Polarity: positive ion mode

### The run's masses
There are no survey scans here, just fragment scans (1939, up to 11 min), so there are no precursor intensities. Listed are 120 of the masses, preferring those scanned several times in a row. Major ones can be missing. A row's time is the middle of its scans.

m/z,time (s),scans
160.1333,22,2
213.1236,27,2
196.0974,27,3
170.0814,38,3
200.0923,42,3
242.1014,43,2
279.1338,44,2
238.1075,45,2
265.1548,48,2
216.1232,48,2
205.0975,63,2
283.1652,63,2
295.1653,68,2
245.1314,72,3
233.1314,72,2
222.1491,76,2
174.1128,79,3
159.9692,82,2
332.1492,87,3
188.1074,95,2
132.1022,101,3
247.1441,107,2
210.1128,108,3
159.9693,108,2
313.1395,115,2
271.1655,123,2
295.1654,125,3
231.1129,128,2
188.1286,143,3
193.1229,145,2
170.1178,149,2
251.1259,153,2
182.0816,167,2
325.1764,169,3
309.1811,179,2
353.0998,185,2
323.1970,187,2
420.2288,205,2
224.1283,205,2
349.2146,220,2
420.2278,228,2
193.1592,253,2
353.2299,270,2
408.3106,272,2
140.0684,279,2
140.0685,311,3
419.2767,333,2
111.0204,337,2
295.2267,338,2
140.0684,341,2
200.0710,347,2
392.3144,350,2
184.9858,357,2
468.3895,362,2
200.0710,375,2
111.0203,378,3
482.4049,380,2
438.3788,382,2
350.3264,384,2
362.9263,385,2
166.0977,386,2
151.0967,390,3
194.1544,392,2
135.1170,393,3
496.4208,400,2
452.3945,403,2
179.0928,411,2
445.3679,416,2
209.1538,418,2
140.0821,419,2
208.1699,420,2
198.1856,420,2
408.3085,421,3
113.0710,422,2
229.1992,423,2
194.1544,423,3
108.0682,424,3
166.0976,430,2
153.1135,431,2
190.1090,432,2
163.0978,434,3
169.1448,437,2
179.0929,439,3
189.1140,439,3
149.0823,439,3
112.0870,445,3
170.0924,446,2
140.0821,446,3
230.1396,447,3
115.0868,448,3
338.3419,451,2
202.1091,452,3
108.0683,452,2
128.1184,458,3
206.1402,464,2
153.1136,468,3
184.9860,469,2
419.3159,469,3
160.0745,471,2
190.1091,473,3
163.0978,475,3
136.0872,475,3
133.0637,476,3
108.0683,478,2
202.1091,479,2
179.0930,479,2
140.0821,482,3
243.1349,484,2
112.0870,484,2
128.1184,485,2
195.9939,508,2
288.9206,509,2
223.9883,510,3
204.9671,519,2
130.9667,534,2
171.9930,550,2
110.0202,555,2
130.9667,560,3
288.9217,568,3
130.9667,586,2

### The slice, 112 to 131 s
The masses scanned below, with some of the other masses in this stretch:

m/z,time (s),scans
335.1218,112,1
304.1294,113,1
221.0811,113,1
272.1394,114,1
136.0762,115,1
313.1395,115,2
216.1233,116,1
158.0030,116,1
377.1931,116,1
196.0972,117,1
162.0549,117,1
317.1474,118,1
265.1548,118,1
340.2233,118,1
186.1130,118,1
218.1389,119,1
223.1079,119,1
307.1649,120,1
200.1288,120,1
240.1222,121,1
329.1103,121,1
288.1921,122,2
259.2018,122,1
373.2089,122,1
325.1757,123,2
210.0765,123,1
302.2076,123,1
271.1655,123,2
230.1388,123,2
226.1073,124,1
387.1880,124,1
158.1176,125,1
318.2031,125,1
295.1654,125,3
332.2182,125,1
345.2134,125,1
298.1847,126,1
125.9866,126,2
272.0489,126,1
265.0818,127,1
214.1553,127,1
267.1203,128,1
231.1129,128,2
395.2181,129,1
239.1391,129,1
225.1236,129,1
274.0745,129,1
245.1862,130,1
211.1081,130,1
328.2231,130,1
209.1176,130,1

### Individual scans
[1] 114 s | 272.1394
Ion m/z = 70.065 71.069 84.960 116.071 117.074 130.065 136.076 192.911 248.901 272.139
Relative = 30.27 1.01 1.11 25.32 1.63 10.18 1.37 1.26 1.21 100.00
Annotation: Best ion formula, uncertain: C15H18N3O2+. Confidence 0.73.
Peaks: 70.065 C4H8N+ | 116.071 C5H10NO2+ (loss of C10H8N2) | 130.065 C9H8N+ (loss of C6H10N2O2) | 136.076 C8H10NO+ (loss of C7H8N2O) | 272.139 precursor

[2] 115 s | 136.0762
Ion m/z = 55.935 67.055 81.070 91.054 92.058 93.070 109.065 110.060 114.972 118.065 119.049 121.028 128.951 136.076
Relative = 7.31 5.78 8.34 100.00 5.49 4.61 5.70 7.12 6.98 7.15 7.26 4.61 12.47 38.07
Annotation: The ion is C8H10NO+. Confidence 1.00.
Peaks: 67.055 C5H7+ (loss of C3H3NO) | 81.070 C6H9+ (loss of C2HNO) | 91.054 C7H7+ (loss of CH3NO) | 93.070 C7H9+ (loss of HNCO) | 109.065 C7H9O+ (loss of HCN) | 110.060 C6H8NO+ (loss of C2H2) | 118.065 C8H8N+ (loss of H2O) | 119.049 C8H7O+ (loss of NH3) | 136.076 precursor

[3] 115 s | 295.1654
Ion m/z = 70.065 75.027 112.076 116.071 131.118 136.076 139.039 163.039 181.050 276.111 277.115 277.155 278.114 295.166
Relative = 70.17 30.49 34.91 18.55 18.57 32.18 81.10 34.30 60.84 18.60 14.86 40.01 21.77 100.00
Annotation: Best ion formula, uncertain: C15H23N2O4+. Confidence 0.83.
Peaks: 70.065 C4H8N+ | 112.076 C6H10NO+ (loss of C9H13NO3) | 116.071 C5H10NO2+ (loss of C10H13NO2) | 131.118 C6H15N2O+ (loss of C9H8O3) | 136.076 C8H10NO+ (loss of C7H13NO3) | 139.039 C7H7O3+ (loss of C8H16N2O) | 163.039 C9H7O3+ (loss of C6H16N2O) | 181.050 C9H9O4+ (loss of C6H14N2) | 277.155 C15H21N2O3+ (loss of H2O) | 295.166 precursor

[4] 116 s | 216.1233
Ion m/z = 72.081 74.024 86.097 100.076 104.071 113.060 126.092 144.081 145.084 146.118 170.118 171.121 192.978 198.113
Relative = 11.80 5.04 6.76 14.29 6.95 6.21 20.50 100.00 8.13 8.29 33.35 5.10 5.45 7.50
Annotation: Ion C10H18NO4+, likely [M+H]+ of C10H17NO4; structure open. Confidence 0.83.
Peaks: 72.081 C4H10N+ (loss of C6H8O4) | 74.024 C2H4NO2+ (loss of C8H14O2) | 86.097 C5H12N+ (loss of C5H6O4) | 100.076 C5H10NO+ (loss of C5H8O3) | 104.071 C4H10NO2+ (loss of C6H8O2) | 113.060 C6H9O2+ (loss of C4H9NO2) | 126.092 C7H12NO+ (loss of C3H6O3) | 144.081 C10H10N+ | 146.118 C7H16NO2+ (loss of C3H2O2) | 170.118 C9H16NO2+ (loss of CH2O2) | 198.113 C10H16NO3+ (loss of H2O)

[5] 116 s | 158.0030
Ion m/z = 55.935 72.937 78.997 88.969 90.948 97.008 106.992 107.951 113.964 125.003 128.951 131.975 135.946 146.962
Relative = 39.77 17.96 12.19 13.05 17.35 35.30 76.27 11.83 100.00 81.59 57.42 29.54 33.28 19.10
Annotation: Likely inorganic or metal-containing ion. Confidence 0.80.

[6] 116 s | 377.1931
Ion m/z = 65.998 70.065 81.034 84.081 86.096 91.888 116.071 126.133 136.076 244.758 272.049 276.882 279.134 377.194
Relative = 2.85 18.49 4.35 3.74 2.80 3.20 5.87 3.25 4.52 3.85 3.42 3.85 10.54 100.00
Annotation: Small ions: 136.076 C8H10NO+, 116.071 C5H10NO2+, 86.096 C5H12N+, 84.081 C5H10N+, 81.034 C5H5O+, 70.065 C4H8N+. No formula scored well. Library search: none.

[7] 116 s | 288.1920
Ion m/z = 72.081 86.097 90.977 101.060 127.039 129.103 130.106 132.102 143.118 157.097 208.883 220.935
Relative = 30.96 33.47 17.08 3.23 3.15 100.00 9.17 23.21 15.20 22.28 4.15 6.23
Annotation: Ion C13H26N3O4+, likely [M+H]+ of C13H25N3O4; structure open. Confidence 0.97. Class: Carboxylic acids and derivatives.
Peaks: 72.081 C4H10N+ | 86.097 C5H12N+ | 129.103 C6H13N2O+ (loss of C7H13NO3) | 132.102 C6H14NO2+ (loss of C7H12N2O2) | 143.118 C7H15N2O+ (loss of C6H11NO3) | 157.097 C7H13N2O2+ (loss of C6H13NO2)
Possible structures for C13H25N3O4 [M+H]+ (probability): Gly-Val-Leu, CC(C)CC(NC(=O)C(NC(=O)CN)C(C)C)C(=O)O: 0.32 | Gly-Val-Ile, CCC(C)C(NC(=O)C(NC(=O)CN)C(C)C)C(=O)O: 0.07 | none of these: 0.61

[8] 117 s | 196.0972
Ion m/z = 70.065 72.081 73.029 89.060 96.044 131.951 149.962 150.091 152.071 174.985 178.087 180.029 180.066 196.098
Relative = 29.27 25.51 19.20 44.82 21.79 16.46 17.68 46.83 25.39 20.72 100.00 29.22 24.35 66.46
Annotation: The ion is C10H14NO3+. Confidence 0.93.
Peaks: 70.065 C4H8N+ (loss of C6H6O3) | 72.081 C4H10N+ (loss of C6H4O3) | 73.029 C3H5O2+ (loss of C7H9NO) | 89.060 C4H9O2+ (loss of C6H5NO) | 96.044 C5H6NO+ (loss of C5H8O2) | 150.091 C9H12NO+ (loss of CH2O2) | 152.071 C8H10NO2+ (loss of C2H4O) | 178.087 C10H12NO2+ (loss of H2O) | 180.066 C9H10NO3+ (loss of CH4) | 196.098 precursor

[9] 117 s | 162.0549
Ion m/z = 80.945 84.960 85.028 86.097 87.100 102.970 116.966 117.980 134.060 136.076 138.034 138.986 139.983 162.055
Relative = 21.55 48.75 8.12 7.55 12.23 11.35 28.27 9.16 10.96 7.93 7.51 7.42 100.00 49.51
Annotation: Best ion formula, uncertain: C9H8NO2+. Some main peaks are unassigned, so the spectrum may be mixed.

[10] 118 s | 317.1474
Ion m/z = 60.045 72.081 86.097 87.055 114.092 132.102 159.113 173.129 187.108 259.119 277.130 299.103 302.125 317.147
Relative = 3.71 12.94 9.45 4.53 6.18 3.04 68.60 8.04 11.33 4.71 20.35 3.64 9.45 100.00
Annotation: [M+Na]+ of C15H22N2O4; a weak lead is H-Leu-Tyr-OH, CC(C)CC(N)C(=O)NC(Cc1ccc(O)cc1)C(=O)O or something close to it. Confidence 0.55. Class: Carboxylic acids and derivatives.
Peaks: 60.045 C2H6NO+ | 72.081 C4H10N+ | 86.097 C5H12N+ | 87.055 C3H7N2O+ | 114.092 C6H12NO+ | 132.102 C6H14NO2+ (loss of C9H8NNaO2) | 159.113 C7H15N2O2+ (loss of C8H7NaO2) | 173.129 C8H17N2O2+ (loss of C7H5NaO2) | 187.108 C8H15N2O3+ (loss of C7H7NaO) | 277.130 C13H20NNaO4+• | 302.125 C14H19N2NaO4+• | 317.147 precursor

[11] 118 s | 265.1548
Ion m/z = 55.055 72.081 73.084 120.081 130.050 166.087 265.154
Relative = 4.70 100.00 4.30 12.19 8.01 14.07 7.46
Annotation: Neutral formula C14H20N2O3 ([M+H]+); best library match Valylphenylalanine, SMILES N(C(=O)C(N)C(C)C)C(Cc1ccccc1)C(=O)O. (Organic acids and derivatives > Carboxylic acids and derivatives).
Peaks: 55.055 C4H7+ | 72.081 C4H10N+ valine immonium | 120.081 C8H10N+ phenylalanine immonium | 166.087 C9H12NO2+ (piece *NC(Cc1ccccc1)C(=O)O) | 265.154 precursor

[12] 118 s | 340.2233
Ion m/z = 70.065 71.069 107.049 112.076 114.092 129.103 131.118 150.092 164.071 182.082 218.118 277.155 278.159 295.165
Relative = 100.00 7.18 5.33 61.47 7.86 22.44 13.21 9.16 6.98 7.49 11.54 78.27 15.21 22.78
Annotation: Best ion formula, uncertain: C17H30N3O4+. Confidence 0.66.
Peaks: 70.065 C4H8N+ | 107.049 C7H7O+ | 112.076 C6H10NO+ | 114.092 C6H12NO+ | 129.103 C6H13N2O+ | 131.118 C6H15N2O+ | 150.092 C9H12NO+ (loss of C8H18N2O3) | 164.071 C9H10NO2+ (loss of C8H20N2O2) | 182.082 C9H12NO3+ (loss of C8H18N2O) | 277.155 C15H21N2O3+ | 295.165 C15H23N2O4+ (loss of C2H7N)
Possible structures for C17H29N3O4 [M+H]+ (probability): CCC(C)C(NC(=O)C1CCN(C(=O)C2CCCN2)CC1)C(=O)O: 0.21 | CC(C)CC(NC(=O)C1CCN(C(=O)C2CCCN2)CC1)C(=O)O: 0.09 | none of these: 0.70

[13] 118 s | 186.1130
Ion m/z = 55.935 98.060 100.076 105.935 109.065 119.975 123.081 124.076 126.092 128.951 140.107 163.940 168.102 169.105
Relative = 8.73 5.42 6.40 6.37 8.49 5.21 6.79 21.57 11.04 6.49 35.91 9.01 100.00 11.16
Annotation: Ion C9H16NO3+, likely [M+H]+ of C9H15NO3; structure open. Confidence 0.77.
Peaks: 98.060 C5H8NO+ (loss of C4H8O2) | 100.076 C5H10NO+ (loss of C4H6O2) | 109.065 C7H9O+ (loss of C2H7NO2) | 123.081 C8H11O+ (loss of CH5NO2) | 124.076 C7H10NO+ (loss of C2H6O2) | 126.092 C7H12NO+ (loss of C2H4O2) | 140.107 C8H14NO+ (loss of CH2O2) | 168.102 C9H14NO2+ (loss of H2O)

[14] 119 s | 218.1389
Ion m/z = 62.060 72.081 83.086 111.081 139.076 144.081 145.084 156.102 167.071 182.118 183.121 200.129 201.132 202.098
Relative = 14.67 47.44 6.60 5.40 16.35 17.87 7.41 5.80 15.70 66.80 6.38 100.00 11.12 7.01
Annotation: The ion is C10H20NO4+. Confidence 1.00.
Peaks: 62.060 C2H8NO+ (loss of C8H12O3) | 72.081 C4H10N+ (loss of C6H10O4) | 83.086 C6H11+ (loss of C4H9NO4) | 111.081 C7H11O+ (loss of C3H9NO3) | 139.076 C8H11O2+ | 156.102 C8H14NO2+ (loss of C2H6O2) | 182.118 C10H16NO2+ (loss of 2 H2O) | 200.129 C10H18NO3+ (loss of H2O)

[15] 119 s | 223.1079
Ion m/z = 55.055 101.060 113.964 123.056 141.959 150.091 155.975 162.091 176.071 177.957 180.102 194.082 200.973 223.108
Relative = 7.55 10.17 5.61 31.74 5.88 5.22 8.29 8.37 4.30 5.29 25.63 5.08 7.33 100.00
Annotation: The ion is C11H15N2O3+. Confidence 0.95.
Peaks: 55.055 C4H7+ (loss of C7H8N2O3) | 101.060 C5H9O2+ (loss of C6H6N2O) | 123.056 C6H7N2O+ (loss of C5H8O2) | 150.091 C9H12NO+ (loss of C2H3NO2) | 162.091 C10H12NO+ (loss of CH3NO2) | 176.071 C10H10NO2+ (loss of CH5NO) | 180.102 C10H14NO2+ (loss of HNCO) | 194.082 C10H12NO3+ (loss of CH3N) | 223.108 precursor

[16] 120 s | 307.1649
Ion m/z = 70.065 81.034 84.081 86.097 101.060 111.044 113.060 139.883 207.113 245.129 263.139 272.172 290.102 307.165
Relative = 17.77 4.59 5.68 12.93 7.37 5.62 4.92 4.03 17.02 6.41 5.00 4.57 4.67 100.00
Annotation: Best ion formula, uncertain: C16H23N2O4+. Confidence 0.86. Class: Carboxylic acids and derivatives. This scan alone may not settle the call.
Peaks: 70.065 C4H8N+ | 81.034 C5H5O+ | 84.081 C5H10N+ | 86.097 C5H12N+ | 101.060 C5H9O2+ | 111.044 C6H7O2+ (loss of C10H16N2O2) | 113.060 C6H9O2+ (loss of C10H14N2O2) | 207.113 C11H15N2O2+ (loss of C5H8O2) | 245.129 C14H17N2O2+ (loss of C2H6O2) | 263.139 C14H19N2O3+ (loss of C2H4O) | 307.165 precursor

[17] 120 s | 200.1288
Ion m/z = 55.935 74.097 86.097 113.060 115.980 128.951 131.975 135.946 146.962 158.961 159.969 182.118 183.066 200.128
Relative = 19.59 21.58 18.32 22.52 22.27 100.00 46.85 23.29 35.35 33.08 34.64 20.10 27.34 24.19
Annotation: Best ion formula, uncertain: C10H18NO3+. This scan alone may not settle the call. Some main peaks are unassigned, so the spectrum may be mixed.

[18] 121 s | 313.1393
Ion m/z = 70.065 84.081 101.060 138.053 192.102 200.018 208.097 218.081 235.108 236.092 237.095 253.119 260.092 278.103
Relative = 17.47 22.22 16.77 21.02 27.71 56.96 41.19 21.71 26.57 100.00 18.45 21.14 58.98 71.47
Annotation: The ion is C14H21N2O6+. Confidence 0.93.
Peaks: 70.065 C4H8N+ | 84.081 C5H10N+ | 101.060 C5H9O2+ | 192.102 C11H14NO2+ (loss of C3H7NO4) | 208.097 C11H14NO3+ (loss of C3H7NO3) | 218.081 C12H12NO3+ | 235.108 C12H15N2O3+ (loss of C2H6O3) | 236.092 C12H14NO4+ (loss of C2H7NO2) | 253.119 C12H17N2O4+ (loss of C2H4O2) | 260.092 C14H14NO4+ (loss of 2 H2O + NH3) | 278.103 C14H16NO5+ (loss of H2O + NH3)

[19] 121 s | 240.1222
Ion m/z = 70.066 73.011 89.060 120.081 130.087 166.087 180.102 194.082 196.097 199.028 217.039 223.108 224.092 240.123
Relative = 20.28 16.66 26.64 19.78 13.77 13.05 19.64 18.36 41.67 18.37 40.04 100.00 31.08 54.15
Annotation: Losses from the precursor: C2H4O2 to 180.102. Small ions: 166.087 C9H12NO2+, 130.087 C6H12NO2+, 120.081 C8H10N+, 89.060 C4H9O2+, 70.066 C4H8N+. No formula scored well. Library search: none.

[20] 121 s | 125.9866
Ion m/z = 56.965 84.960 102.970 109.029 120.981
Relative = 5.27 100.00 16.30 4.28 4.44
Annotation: Probably not a sample metabolite as such: calcium adduct ion, CaC3H4NO2+. Confidence 0.65.

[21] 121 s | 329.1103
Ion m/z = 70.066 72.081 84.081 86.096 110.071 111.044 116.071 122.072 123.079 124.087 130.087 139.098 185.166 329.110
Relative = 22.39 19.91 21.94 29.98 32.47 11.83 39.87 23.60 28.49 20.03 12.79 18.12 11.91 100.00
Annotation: Small ions: 139.098 C6H11N4+, 130.087 C6H12NO2+, 124.087 C6H10N3+, 122.072 C6H8N3+, 116.071 C5H10NO2+, 111.044 C6H7O2+, 110.071 C5H8N3+, 86.096 C5H12N+, 84.081 C5H10N+, 72.081 C4H10N+, 70.066 C4H8N+. Formula candidates: C13H21N4O2S2+, score 0.08. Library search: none.

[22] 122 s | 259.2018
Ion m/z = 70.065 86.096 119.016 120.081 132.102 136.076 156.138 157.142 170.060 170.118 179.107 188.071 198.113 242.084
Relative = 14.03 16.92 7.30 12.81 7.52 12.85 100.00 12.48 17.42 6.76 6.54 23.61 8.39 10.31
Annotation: Best ion formula, uncertain: C13H27N2O3+. Confidence 0.57. Class: Carboxylic acids and derivatives.
Peaks: 70.065 C4H8N+ (loss of C9H19NO3) | 86.096 C5H12N+ (loss of C8H15NO3) | 120.081 C8H10N+ | 132.102 C6H14NO2+ (loss of C7H13NO) | 136.076 C8H10NO+ | 156.138 C9H18NO+ (loss of C4H9NO2) | 170.118 C9H16NO2+ (loss of C4H11NO)

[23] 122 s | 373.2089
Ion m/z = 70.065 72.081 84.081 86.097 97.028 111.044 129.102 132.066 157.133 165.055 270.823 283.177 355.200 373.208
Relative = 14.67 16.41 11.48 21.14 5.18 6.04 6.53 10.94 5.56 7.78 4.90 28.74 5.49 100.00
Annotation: Best ion formula, uncertain: C16H29N4O6+. Confidence 0.59.
Peaks: 70.065 C4H8N+ | 72.081 C4H10N+ | 84.081 C5H10N+ | 86.097 C5H12N+ | 97.028 C5H5O2+ | 111.044 C6H7O2+ | 129.102 C6H13N2O+ | 132.066 C5H10NO3+ | 157.133 C8H17N2O+ | 165.055 C9H9O3+ | 283.177 C13H23N4O3+ (loss of C3H6O3) | 373.208 precursor

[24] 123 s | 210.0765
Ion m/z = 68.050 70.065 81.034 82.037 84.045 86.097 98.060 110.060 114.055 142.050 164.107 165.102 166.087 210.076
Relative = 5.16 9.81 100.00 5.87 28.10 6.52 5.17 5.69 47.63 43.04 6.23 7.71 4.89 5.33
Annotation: Tentatively 1-(furan-2-ylmethyl)-5-oxopyrrolidine-2-carboxylic acid, O=C(O)C1CCC(=O)N1Cc1ccco1 (C10H11NO4, [M+H]+). Confidence 0.62. Class: Carboxylic acids and derivatives.
Peaks: 68.050 C4H6N+ (loss of C6H6O4) | 70.065 C4H8N+ (loss of C6H4O4) | 81.034 C5H5O+ (loss of C5H7NO3) | 84.045 C4H6NO+ (loss of C6H6O3) | 98.060 C5H8NO+ (loss of C5H4O3) | 110.060 C6H8NO+ (loss of C4H4O3) | 114.055 C5H8NO2+ (loss of C5H4O2) | 142.050 C6H8NO3+ (loss of C4H4O) | 166.087 C9H12NO2+ (loss of CO2) | 210.076 precursor
Possible structures for C10H11NO4 [M+H]+ (probability): 1-(furan-2-ylmethyl)-5-oxopyrrolidine-2-carboxylic acid, O=C(O)C1CCC(=O)N1Cc1ccco1: 0.62 | 1-(2-furylmethyl)-5-oxopyrrolidine-3-carboxylic acid, O=C(O)C1CC(=O)N(Cc2ccco2)C1: 0.06 | 5-oxo-1-(2H-pyran-2-yl)pyrrolidine-2-carboxylic acid, O=C(O)C1CCC(=O)N1C1C=CC=CO1: 0.03 | none of these: 0.29

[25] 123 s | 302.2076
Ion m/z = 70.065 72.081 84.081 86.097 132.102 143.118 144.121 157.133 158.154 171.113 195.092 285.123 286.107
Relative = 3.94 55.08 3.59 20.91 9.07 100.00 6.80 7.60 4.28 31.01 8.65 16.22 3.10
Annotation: Ion C14H28N3O4+, likely [M+H]+ of C14H27N3O4; structure open. Confidence 0.97.
Peaks: 72.081 C4H10N+ | 86.097 C5H12N+ | 132.102 C6H14NO2+ (loss of C8H14N2O2) | 143.118 C7H15N2O+ (loss of C7H13NO3) | 157.133 C8H17N2O+ (loss of C6H11NO3) | 158.154 C9H20NO+ (loss of C5H8N2O3) | 171.113 C8H15N2O2+ (loss of C6H13NO2)
Possible structures for C14H27N3O4 [M+H]+ (probability): Ala-Val-Ile, CCC(C)C(NC(=O)C(NC(=O)C(C)N)C(C)C)C(=O)O: 0.17 | Ala-Val-Leu, CC(C)CC(NC(=O)C(NC(=O)C(C)N)C(C)C)C(=O)O: 0.12 | none of these: 0.71

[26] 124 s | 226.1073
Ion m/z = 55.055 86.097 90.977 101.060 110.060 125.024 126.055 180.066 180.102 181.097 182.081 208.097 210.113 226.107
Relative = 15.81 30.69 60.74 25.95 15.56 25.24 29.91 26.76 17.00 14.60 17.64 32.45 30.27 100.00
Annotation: Ion C11H16NO4+, likely [M+H]+ of C11H15NO4; structure open. Confidence 0.84.
Peaks: 55.055 C4H7+ (loss of C7H9NO4) | 86.097 C5H12N+ (loss of C6H4O4) | 101.060 C5H9O2+ (loss of C6H7NO2) | 110.060 C6H8NO+ (loss of C5H8O3) | 125.024 C6H5O3+ (loss of C5H11NO) | 126.055 C6H8NO2+ (loss of C5H8O2) | 180.066 C9H10NO3+ (loss of C2H6O) | 180.102 C10H14NO2+ (loss of CH2O2) | 182.081 C9H12NO3+ (loss of C2H4O) | 208.097 C11H14NO3+ (loss of H2O) | 226.107 precursor

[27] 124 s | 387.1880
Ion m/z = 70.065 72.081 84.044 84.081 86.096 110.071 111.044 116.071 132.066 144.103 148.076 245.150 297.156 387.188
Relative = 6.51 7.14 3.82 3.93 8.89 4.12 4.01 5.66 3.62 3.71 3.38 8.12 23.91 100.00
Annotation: Best ion formula, uncertain: C16H27N4O7+. Confidence 0.81.
Peaks: 70.065 C4H8N+ | 72.081 C4H10N+ | 84.044 C4H6NO+ | 84.081 C5H10N+ | 86.096 C5H12N+ | 110.071 C5H8N3+ | 111.044 C6H7O2+ | 116.071 C5H10NO2+ | 132.066 C5H10NO3+ | 144.103 C7H14NO2+ | 148.076 C9H10NO+ | 245.150 C11H21N2O4+ (loss of C5H6N2O3) | 297.156 C13H21N4O4+ (loss of C3H6O3) | 387.188 precursor

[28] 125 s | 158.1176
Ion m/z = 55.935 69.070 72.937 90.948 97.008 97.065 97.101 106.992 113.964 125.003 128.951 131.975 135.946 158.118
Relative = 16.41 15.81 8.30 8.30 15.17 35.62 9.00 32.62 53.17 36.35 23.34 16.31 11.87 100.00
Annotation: The ion is C8H16NO2+. Some main peaks are unassigned, so the spectrum may be mixed.

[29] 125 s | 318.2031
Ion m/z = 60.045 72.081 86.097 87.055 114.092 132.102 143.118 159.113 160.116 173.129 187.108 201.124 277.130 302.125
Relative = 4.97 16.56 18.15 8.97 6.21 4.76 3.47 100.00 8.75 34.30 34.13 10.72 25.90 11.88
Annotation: Ion C14H28N3O5+, likely [M+H]+ of C14H27N3O5; structure open. Confidence 0.97. Class: Carboxylic acids and derivatives.
Peaks: 60.045 C2H6NO+ | 72.081 C4H10N+ | 86.097 C5H12N+ | 87.055 C3H7N2O+ | 114.092 C6H12NO+ | 132.102 C6H14NO2+ (loss of C8H14N2O3) | 159.113 C7H15N2O2+ (loss of C7H13NO3) | 173.129 C8H17N2O2+ (loss of C6H11NO3) | 187.108 C8H15N2O3+ (loss of C6H13NO2) | 201.124 C9H17N2O3+ (loss of C5H11NO2)
Possible structures for C14H27N3O5 [M+H]+ (probability): Ser-Val-Ile, CCC(C)C(NC(=O)C(NC(=O)C(N)CO)C(C)C)C(=O)O: 0.20 | Ser-Val-Leu, CC(C)CC(NC(=O)C(NC(=O)C(N)CO)C(C)C)C(=O)O: 0.15 | Ser-Leu-Val, CC(C)CC(NC(=O)C(N)CO)C(=O)NC(C(=O)O)C(C)C: 0.07 | none of these: 0.58

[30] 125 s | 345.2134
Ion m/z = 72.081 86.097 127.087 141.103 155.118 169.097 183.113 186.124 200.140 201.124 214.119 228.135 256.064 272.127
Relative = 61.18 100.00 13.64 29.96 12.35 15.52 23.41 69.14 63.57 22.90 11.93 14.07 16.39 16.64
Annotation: Ion C15H29N4O5+, likely [M+H]+ of C15H28N4O5; structure open. Confidence 0.96.
Peaks: 72.081 C4H10N+ | 86.097 C5H12N+ | 127.087 C6H11N2O+ | 141.103 C7H13N2O+ | 155.118 C8H15N2O+ (loss of C7H14N2O4) | 169.097 C8H13N2O2+ (loss of C7H16N2O3) | 183.113 C9H15N2O2+ (loss of C6H14N2O3) | 186.124 C8H16N3O2+ (loss of C7H13NO3) | 200.140 C9H18N3O2+ (loss of C6H11NO3) | 201.124 C9H17N2O3+ (loss of C6H12N2O2) | 214.119 C9H16N3O3+ (loss of C6H13NO2) | 228.135 C10H18N3O3+ (loss of C5H11NO2)

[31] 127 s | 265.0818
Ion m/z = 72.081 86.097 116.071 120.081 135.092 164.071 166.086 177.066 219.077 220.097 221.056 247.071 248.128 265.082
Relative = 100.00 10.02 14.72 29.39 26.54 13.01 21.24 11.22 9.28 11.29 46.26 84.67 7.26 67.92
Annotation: Ion C12H13N2O5+, likely [M+H]+ of C12H12N2O5; structure open. Confidence 0.74.
Peaks: 120.081 C8H10N+ (loss of C4H3NO5) | 135.092 C8H11N2+ (loss of C4H2O5) | 164.071 C9H10NO2+ (loss of C3H3NO3) | 166.086 C9H12NO2+ (loss of C3HNO3) | 177.066 C9H9N2O2+ (loss of C3H4O3) | 219.077 C11H11N2O3+ (loss of CH2O2) | 221.056 C10H9N2O4+ (loss of C2H4O) | 247.071 C12H11N2O4+ (loss of H2O) | 265.082 precursor
Possible structures for C12H12N2O5 [M+H]+ (probability): temodox, Cc1c(C(=O)OCCO)[n+]([O-])c2ccccc2[n+]1[O-]: 0.34 | CC(O)n1cc(C(=O)O)c(=O)c2ccc(CO)nc21 (in silico): 0.03 | none of these: 0.63

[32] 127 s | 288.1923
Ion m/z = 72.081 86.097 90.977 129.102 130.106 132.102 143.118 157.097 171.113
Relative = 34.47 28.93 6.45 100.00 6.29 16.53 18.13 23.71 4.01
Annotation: Ion C13H26N3O4+, likely [M+H]+ of C13H25N3O4; structure open. Confidence 0.97. Class: Carboxylic acids and derivatives.
Peaks: 72.081 C4H10N+ | 86.097 C5H12N+ | 129.102 C6H13N2O+ (loss of C7H13NO3) | 132.102 C6H14NO2+ (loss of C7H12N2O2) | 143.118 C7H15N2O+ (loss of C6H11NO3) | 157.097 C7H13N2O2+ (loss of C6H13NO2) | 171.113 C8H15N2O2+ (loss of C5H11NO2)
Possible structures for C13H25N3O4 [M+H]+ (probability): Gly-Val-Leu, CC(C)CC(NC(=O)C(NC(=O)CN)C(C)C)C(=O)O: 0.32 | Gly-Val-Ile, CCC(C)C(NC(=O)C(NC(=O)CN)C(C)C)C(=O)O: 0.07 | none of these: 0.61

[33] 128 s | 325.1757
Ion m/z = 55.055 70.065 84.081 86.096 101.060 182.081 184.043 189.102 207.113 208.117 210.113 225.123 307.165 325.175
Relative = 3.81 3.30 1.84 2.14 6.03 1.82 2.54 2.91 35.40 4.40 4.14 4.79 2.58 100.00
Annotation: Ion C16H25N2O5+, likely [M+H]+ of C16H24N2O5; structure open. Confidence 0.84.
Peaks: 55.055 C4H7+ | 70.065 C4H8N+ | 84.081 C5H10N+ | 86.096 C5H12N+ | 101.060 C5H9O2+ | 182.081 C9H12NO3+ (loss of C7H13NO2) | 189.102 C11H13N2O+ (loss of C5H12O4) | 207.113 C11H15N2O2+ (loss of C5H10O3) | 210.113 C11H16NO3+ (loss of C5H9NO2) | 225.123 C11H17N2O3+ (loss of C5H8O2) | 325.175 precursor

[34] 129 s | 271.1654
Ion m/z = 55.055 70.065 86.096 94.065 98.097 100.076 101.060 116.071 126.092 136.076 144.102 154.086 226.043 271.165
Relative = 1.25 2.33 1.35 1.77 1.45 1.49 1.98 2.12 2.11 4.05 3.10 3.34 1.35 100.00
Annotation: Best ion formula, uncertain: C13H23N2O4+. Confidence 0.80.
Peaks: 55.055 C4H7+ | 70.065 C4H8N+ | 86.096 C5H12N+ (loss of C8H11NO4) | 94.065 C6H8N+ (loss of C7H15NO4) | 98.097 C6H12N+ (loss of C7H11NO4) | 100.076 C5H10NO+ (loss of C8H13NO3) | 101.060 C5H9O2+ (loss of C8H14N2O2) | 116.071 C5H10NO2+ (loss of C8H13NO2) | 126.092 C7H12NO+ (loss of C6H11NO3) | 136.076 C8H10NO+ (loss of C5H13NO3) | 144.102 C7H14NO2+ (loss of C6H9NO2) | 154.086 C8H12NO2+ (loss of C5H11NO2) | 271.165 precursor

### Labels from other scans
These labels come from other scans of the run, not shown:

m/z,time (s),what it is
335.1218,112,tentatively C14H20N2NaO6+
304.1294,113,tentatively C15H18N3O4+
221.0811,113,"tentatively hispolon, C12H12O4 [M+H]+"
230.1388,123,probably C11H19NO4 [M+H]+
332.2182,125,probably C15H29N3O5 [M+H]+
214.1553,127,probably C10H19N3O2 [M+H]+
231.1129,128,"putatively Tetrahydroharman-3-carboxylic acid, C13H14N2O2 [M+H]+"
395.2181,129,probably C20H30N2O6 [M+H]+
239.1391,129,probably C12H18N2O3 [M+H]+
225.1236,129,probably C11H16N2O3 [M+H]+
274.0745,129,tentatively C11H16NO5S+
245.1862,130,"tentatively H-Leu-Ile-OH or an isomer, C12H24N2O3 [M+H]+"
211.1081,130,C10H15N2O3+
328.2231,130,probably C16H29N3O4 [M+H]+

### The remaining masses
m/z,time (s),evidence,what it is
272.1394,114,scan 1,tentatively C15H18N3O2+
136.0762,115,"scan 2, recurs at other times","C8H10NO+ (perhaps background, or a peak's tail)"
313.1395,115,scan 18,C14H21N2O6+
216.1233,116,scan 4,probably C10H17NO4 [M+H]+
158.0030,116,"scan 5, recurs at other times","probably an inorganic or metal-containing ion (perhaps background, or a peak's tail)"
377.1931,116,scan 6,unlabelled
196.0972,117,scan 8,C10H14NO3+
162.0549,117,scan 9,tentatively C9H8NO2+ (the spectrum may be mixed)
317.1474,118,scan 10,"tentatively H-Leu-Tyr-OH or an isomer, C15H22N2O4 [M+Na]+"
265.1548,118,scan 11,"putatively Valylphenylalanine, C14H20N2O3 [M+H]+"
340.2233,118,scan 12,tentatively C17H30N3O4+
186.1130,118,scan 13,probably C9H15NO3 [M+H]+
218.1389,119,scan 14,C10H20NO4+
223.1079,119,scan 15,C11H15N2O3+
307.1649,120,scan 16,tentatively C16H23N2O4+
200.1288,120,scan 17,tentatively C10H18NO3+ (the spectrum may be mixed)
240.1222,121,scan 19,unlabelled
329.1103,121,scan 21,unlabelled
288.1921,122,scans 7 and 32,probably C13H25N3O4 [M+H]+
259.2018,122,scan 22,tentatively C13H27N2O3+
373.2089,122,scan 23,tentatively C16H29N4O6+
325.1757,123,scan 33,probably C16H24N2O5 [M+H]+
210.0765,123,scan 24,"tentatively 1-(furan-2-ylmethyl)-5-oxopyrrolidine-2-carboxylic acid, C10H11NO4 [M+H]+"
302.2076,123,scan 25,probably C14H27N3O4 [M+H]+
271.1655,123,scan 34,tentatively C13H23N2O4+
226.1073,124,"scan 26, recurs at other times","probably C11H15NO4 [M+H]+ (perhaps background, or a peak's tail)"
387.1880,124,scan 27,tentatively C16H27N4O7+
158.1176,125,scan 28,probably C8H16NO2+ (the spectrum may be mixed)
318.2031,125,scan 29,probably C14H27N3O5 [M+H]+
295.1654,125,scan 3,tentatively C15H23N2O4+
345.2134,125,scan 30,probably C15H28N4O5 [M+H]+
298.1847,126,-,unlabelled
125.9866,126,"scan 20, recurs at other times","probably a calcium adduct ion (perhaps background, or a peak's tail)"
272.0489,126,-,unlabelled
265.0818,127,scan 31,probably C12H12N2O5 [M+H]+
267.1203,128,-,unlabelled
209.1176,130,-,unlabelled